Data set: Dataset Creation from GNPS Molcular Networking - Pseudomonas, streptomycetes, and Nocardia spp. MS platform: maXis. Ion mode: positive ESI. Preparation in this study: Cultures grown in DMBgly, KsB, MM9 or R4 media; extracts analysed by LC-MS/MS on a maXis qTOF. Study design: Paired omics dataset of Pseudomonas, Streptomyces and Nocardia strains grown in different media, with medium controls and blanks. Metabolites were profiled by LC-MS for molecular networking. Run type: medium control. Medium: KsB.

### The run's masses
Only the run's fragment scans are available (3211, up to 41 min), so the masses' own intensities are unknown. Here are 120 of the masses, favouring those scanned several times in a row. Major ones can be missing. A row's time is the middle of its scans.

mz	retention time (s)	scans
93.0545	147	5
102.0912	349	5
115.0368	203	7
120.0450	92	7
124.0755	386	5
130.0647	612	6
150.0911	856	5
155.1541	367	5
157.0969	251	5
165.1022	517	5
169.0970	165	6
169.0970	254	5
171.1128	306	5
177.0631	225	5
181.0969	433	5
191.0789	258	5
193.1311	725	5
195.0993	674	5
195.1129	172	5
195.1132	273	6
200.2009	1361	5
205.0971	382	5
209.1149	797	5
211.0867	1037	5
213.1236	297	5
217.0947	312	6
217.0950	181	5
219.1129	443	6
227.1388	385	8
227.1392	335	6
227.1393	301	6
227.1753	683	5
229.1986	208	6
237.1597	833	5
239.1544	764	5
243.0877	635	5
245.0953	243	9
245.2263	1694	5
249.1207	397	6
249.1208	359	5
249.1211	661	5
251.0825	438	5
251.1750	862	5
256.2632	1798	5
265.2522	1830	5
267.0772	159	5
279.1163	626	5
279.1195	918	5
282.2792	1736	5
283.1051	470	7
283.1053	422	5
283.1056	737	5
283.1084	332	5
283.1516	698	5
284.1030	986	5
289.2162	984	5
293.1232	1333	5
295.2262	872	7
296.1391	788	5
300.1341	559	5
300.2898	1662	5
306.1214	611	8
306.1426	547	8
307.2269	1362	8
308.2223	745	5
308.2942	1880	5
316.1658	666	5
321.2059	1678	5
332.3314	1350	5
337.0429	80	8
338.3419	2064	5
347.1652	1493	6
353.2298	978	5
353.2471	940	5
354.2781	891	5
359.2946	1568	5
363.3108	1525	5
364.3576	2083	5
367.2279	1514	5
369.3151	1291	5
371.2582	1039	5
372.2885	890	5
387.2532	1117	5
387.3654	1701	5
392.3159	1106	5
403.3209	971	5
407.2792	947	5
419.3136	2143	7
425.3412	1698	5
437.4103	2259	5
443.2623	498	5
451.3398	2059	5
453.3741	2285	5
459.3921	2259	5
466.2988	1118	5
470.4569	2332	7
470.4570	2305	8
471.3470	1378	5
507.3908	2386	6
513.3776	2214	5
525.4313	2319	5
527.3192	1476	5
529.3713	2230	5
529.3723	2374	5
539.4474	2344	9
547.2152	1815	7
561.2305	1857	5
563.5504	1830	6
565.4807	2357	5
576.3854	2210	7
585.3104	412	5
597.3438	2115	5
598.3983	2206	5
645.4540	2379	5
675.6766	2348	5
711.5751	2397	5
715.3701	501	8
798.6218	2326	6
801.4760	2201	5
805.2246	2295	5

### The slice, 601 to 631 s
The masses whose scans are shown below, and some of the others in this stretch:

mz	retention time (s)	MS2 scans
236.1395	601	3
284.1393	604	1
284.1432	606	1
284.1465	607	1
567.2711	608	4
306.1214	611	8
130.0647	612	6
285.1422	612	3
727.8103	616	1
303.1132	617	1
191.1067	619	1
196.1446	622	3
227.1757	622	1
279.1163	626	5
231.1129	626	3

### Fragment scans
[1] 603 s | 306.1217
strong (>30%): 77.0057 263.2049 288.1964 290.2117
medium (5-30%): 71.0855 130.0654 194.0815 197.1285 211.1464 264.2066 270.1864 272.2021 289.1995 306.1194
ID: Composition C16H17N3NaO2+; not identified further. This scan alone may not settle the call. Some main peaks are unassigned, so the spectrum may be mixed.

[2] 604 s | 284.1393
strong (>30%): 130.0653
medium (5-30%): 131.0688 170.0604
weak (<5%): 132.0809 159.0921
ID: Assigned product ions: 170.0604 C11H8NO+, 159.0921 C10H11N2+, 132.0809 C9H10N+, 130.0653 C9H8N+. cyclo(L-Trp-L-Pro), C16H17N3O2, [M+H]+, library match (level 2). SMILES O=C1NC(Cc2c[nH]c3ccccc23)C(=O)N2CCCC12. (Organic acids and derivatives / Carboxylic acids and derivatives)

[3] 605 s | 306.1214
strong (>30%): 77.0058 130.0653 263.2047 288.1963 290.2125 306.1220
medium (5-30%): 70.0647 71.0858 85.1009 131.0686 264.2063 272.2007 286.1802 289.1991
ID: Composition C16H17N3NaO2+; not identified further. This scan alone may not settle the call. Some main peaks are unassigned, so the spectrum may be mixed.

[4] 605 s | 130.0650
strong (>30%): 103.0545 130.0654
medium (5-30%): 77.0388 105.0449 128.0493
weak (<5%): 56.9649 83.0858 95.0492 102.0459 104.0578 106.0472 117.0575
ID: Fragment formulas: 103.0545 C8H7+, 77.0388 C6H5+. Composition C9H8N+; not identified further. Possibly formed in the source. Confidence 1.00.

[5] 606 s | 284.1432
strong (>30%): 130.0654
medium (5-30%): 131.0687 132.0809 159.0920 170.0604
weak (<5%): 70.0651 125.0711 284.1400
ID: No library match. Ranked ion formulas (unconfirmed): C21H18N+, score 0.65; C13H22N3O2S+, score 0.12. If C21H18N+: fragments: 132.0809 C9H10N+, 130.0654 C9H8N+.

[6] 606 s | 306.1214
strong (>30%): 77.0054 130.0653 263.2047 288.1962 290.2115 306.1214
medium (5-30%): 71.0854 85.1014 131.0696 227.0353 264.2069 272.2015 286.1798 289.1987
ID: Composition C16H17N3NaO2+; not identified further. This scan alone may not settle the call.

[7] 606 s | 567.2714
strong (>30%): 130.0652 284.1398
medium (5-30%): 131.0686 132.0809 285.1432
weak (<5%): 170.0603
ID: Elutes with scan 2, and together they fit one molecule, C16H17N3O2, as [M+H]+ there and [2M+H]+ here. That would make the ion C32H35N6O4+.

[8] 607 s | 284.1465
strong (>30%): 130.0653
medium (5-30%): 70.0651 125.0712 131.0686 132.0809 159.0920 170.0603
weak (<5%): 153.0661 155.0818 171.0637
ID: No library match. Ranked ion formulas (unconfirmed): C18H22NS+, score 0.25. By mass alone: 159.0920 C10H11N2+, 132.0809 C9H10N+, 130.0653 C9H8N+, 125.0712 C6H9N2O+, 70.0651 C4H8N+.

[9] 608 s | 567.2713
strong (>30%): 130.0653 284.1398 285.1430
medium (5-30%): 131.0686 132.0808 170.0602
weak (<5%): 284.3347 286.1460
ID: Elutes with scan 2, and together they fit one molecule, C16H17N3O2, as [M+H]+ there and [2M+H]+ here. So this ion is probably C32H35N6O4+.

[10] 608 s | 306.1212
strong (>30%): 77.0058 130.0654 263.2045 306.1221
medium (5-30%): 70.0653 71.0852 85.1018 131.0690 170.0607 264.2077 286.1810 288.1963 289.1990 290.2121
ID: Composition C16H17N3NaO2+; not identified further. This scan alone may not settle the call.

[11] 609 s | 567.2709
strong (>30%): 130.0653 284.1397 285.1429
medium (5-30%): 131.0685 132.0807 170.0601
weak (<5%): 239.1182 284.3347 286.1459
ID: Elutes with scan 2, and the two masses fit one molecule, C16H17N3O2, as [M+H]+ there and [2M+H]+ here. The ion is then C32H35N6O4+.

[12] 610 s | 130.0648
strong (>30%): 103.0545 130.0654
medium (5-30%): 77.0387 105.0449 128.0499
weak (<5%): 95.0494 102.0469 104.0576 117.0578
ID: Fragments: 103.0545 C8H7+, 77.0387 C6H5+. Composition C9H8N+; not identified further. Confidence 1.00.

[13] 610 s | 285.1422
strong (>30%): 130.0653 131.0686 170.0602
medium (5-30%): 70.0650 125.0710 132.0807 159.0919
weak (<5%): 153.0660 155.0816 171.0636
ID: [M+H]+ of C16H17N3O2: cyclo(L-Trp-L-Pro), O=C1NC(Cc2c[nH]c3ccccc23)C(=O)N2CCCC12, or an isomer much like it. Confidence 0.91. Likely class: Carboxylic acids and derivatives. The selected precursor is its M+1 isotope peak.

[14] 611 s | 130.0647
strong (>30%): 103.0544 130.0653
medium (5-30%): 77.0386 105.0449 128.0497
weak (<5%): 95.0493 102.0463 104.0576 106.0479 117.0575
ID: Fragments: 103.0544 C8H7+, 77.0386 C6H5+. Composition C9H8N+; not identified further. Confidence 1.00.

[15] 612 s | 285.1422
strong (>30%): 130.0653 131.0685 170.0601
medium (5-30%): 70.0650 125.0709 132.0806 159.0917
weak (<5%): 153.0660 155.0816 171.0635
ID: [M+H]+ of C16H17N3O2: cyclo(L-Trp-L-Pro), O=C1NC(Cc2c[nH]c3ccccc23)C(=O)N2CCCC12, or an isomer much like it. Confidence 0.91. Likely class: Carboxylic acids and derivatives. The selected precursor is its M+1 isotope peak.

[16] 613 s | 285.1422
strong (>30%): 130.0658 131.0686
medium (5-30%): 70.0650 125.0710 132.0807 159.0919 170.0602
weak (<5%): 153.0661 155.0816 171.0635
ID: [M+H]+ of C16H17N3O2: cyclo(L-Trp-L-Pro), O=C1NC(Cc2c[nH]c3ccccc23)C(=O)N2CCCC12, or an isomer much like it. Confidence 0.91. Likely class: Carboxylic acids and derivatives. The selected precursor is its M+1 isotope peak.

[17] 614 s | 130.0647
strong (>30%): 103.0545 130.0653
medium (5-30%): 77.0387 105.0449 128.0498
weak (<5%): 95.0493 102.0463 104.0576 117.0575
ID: Fragment formulas: 103.0545 C8H7+, 77.0387 C6H5+. Composition C9H8N+; not identified further. Confidence 1.00.

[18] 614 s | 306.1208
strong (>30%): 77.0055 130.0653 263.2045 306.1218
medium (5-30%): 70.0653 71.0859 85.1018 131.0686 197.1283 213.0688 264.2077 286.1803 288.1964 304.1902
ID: Composition C16H17N3NaO2+; not identified further. This scan alone may not settle the call.

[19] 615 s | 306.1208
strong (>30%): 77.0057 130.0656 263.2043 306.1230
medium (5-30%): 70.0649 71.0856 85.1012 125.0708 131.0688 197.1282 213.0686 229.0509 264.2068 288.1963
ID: Composition C16H17N3NaO2+; not identified further. This scan alone may not settle the call.

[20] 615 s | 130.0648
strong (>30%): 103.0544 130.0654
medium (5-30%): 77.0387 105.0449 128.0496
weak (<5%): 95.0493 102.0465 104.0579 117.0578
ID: Fragment formulas: 103.0544 C8H7+, 77.0387 C6H5+. Composition C9H8N+; not identified further. Confidence 1.00.

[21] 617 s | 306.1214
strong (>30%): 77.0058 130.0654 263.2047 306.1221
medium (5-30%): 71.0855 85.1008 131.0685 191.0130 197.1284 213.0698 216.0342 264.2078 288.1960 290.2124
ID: Composition C16H17N3NaO2+; not identified further. This scan alone may not settle the call.

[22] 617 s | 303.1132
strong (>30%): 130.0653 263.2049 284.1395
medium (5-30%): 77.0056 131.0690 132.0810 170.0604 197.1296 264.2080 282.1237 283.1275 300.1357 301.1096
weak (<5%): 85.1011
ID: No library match. No confident formula. By mass alone: 132.0810 C9H10N+, 130.0653 C9H8N+.

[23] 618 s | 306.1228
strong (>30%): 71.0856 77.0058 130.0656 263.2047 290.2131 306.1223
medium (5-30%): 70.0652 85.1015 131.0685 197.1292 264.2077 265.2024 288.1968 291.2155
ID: Tentative composition C16H17N3NaO2+. This scan alone may not settle the call.

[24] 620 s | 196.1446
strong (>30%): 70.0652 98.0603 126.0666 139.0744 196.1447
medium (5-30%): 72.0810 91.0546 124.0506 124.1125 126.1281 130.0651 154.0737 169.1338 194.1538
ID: Peaks explained: 98.0603 C5H8NO+, 70.0652 C4H8N+. C10H18N3O+; most likely C10H17N3O as [M+H]+. No structure assigned. Confidence 0.77.

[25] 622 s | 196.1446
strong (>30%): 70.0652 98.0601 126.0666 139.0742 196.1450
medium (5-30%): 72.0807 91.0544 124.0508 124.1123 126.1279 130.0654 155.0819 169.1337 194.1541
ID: Peaks explained: 126.0666 C5H8N3O+, 98.0601 C5H8NO+, 70.0652 C4H8N+. C10H18N3O+; most likely C10H17N3O as [M+H]+. No structure assigned. Confidence 0.77.

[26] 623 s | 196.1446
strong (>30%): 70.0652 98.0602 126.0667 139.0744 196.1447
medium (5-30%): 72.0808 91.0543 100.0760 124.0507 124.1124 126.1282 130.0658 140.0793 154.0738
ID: Assigned ions: 98.0602 C5H8NO+, 70.0652 C4H8N+. C10H18N3O+; most likely C10H17N3O as [M+H]+. No structure assigned. Confidence 0.77.

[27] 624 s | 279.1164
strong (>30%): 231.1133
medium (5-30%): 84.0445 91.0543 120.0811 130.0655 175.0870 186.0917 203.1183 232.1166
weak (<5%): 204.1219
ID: Fragment formulas: 231.1133 C13H15N2O2+, 203.1183 C12H15N2O+, 175.0870 C10H11N2O+. C14H19N2O2S+; most likely C14H18N2O2S as [M+H]+. No structure assigned. Confidence 0.99. Likely class: Carboxylic acids and derivatives.
Chance of each structure for C14H18N2O2S [M+H]+: 3-benzyl-6-(2-methylsulfanylethyl)piperazine-2,5-dione, CSCCC1NC(=O)C(Cc2ccccc2)NC1=O (in silico): 21%; none of these: 79%

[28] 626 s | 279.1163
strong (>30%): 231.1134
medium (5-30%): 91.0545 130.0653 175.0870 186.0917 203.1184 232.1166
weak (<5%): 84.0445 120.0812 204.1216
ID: Assigned product ions: 231.1134 C13H15N2O2+, 203.1184 C12H15N2O+, 175.0870 C10H11N2O+. C14H19N2O2S+; most likely C14H18N2O2S as [M+H]+. No structure assigned. Confidence 0.99. Likely class: Carboxylic acids and derivatives.
Chance of each structure for C14H18N2O2S [M+H]+: 3-benzyl-6-(2-methylsulfanylethyl)piperazine-2,5-dione, CSCCC1NC(=O)C(Cc2ccccc2)NC1=O (in silico): 21%; none of these: 79%

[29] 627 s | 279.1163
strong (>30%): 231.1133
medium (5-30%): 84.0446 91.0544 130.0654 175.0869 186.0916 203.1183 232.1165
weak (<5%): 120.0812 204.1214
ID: C14H19N2O2S+; most likely C14H18N2O2S as [M+H]+. No structure assigned. Confidence 0.99. Likely class: Carboxylic acids and derivatives.
Chance of each structure for C14H18N2O2S [M+H]+: 3-benzyl-6-(2-methylsulfanylethyl)piperazine-2,5-dione, CSCCC1NC(=O)C(Cc2ccccc2)NC1=O (in silico): 21%; none of these: 79%

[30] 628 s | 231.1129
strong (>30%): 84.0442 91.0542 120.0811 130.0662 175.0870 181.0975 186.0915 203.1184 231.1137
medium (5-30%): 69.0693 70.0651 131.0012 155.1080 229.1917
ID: Tentative composition C13H15N2O2+. Confidence 0.80.
Chance of each structure: O=C1NC2CCC(=O)N2C1Cc1ccccc1 as [M+H]+: 11%; 3-benzyl-6-(2-hydroxyethyl)piperazine-2,5-dione, O=C1NC(Cc2ccccc2)C(=O)NC1CCO as [M+H-H2O]+: 4%; none of these: 85%

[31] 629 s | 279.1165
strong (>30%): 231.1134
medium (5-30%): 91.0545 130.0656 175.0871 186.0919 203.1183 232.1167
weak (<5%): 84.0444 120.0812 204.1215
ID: Fragment formulas: 231.1134 C13H15N2O2+, 203.1183 C12H15N2O+, 186.0919 C12H12NO+, 175.0871 C10H11N2O+, 130.0656 C9H8N+, 91.0545 C7H7+. C14H19N2O2S+; most likely C14H18N2O2S as [M+H]+. No structure assigned. Confidence 0.99. Likely class: Carboxylic acids and derivatives.
Chance of each structure for C14H18N2O2S [M+H]+: 3-benzyl-6-(2-methylsulfanylethyl)piperazine-2,5-dione, CSCCC1NC(=O)C(Cc2ccccc2)NC1=O (in silico): 21%; none of these: 79%

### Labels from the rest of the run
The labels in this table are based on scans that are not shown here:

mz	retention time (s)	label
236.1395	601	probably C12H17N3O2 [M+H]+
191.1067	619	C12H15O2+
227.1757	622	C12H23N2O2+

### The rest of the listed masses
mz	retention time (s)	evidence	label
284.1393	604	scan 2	putatively cyclo(L-Trp-L-Pro), C16H17N3O2 [M+H]+
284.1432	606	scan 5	unknown
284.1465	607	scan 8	unknown
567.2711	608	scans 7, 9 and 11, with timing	probably [2M+H]+ of the molecule that gives 284.1393 (putatively cyclo(L-Trp-L-Pro))
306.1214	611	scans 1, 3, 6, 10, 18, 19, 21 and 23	probably C16H17N3NaO2+ (the spectrum may be mixed)
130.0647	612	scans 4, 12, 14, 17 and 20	C9H8N+
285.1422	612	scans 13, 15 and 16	perhaps an isotope peak of C16H18N3O2+
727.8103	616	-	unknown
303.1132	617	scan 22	unknown
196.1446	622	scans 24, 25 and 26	probably C10H17N3O [M+H]+
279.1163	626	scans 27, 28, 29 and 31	probably C14H18N2O2S [M+H]+
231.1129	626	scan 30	tentatively C13H15N2O2+

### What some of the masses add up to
- At 604 s, 2 masses probably come from one molecule, putatively cyclo(L-Trp-L-Pro) (C16H17N3O2): 284.1393 [M+H]+ and 567.2711 [2M+H]+.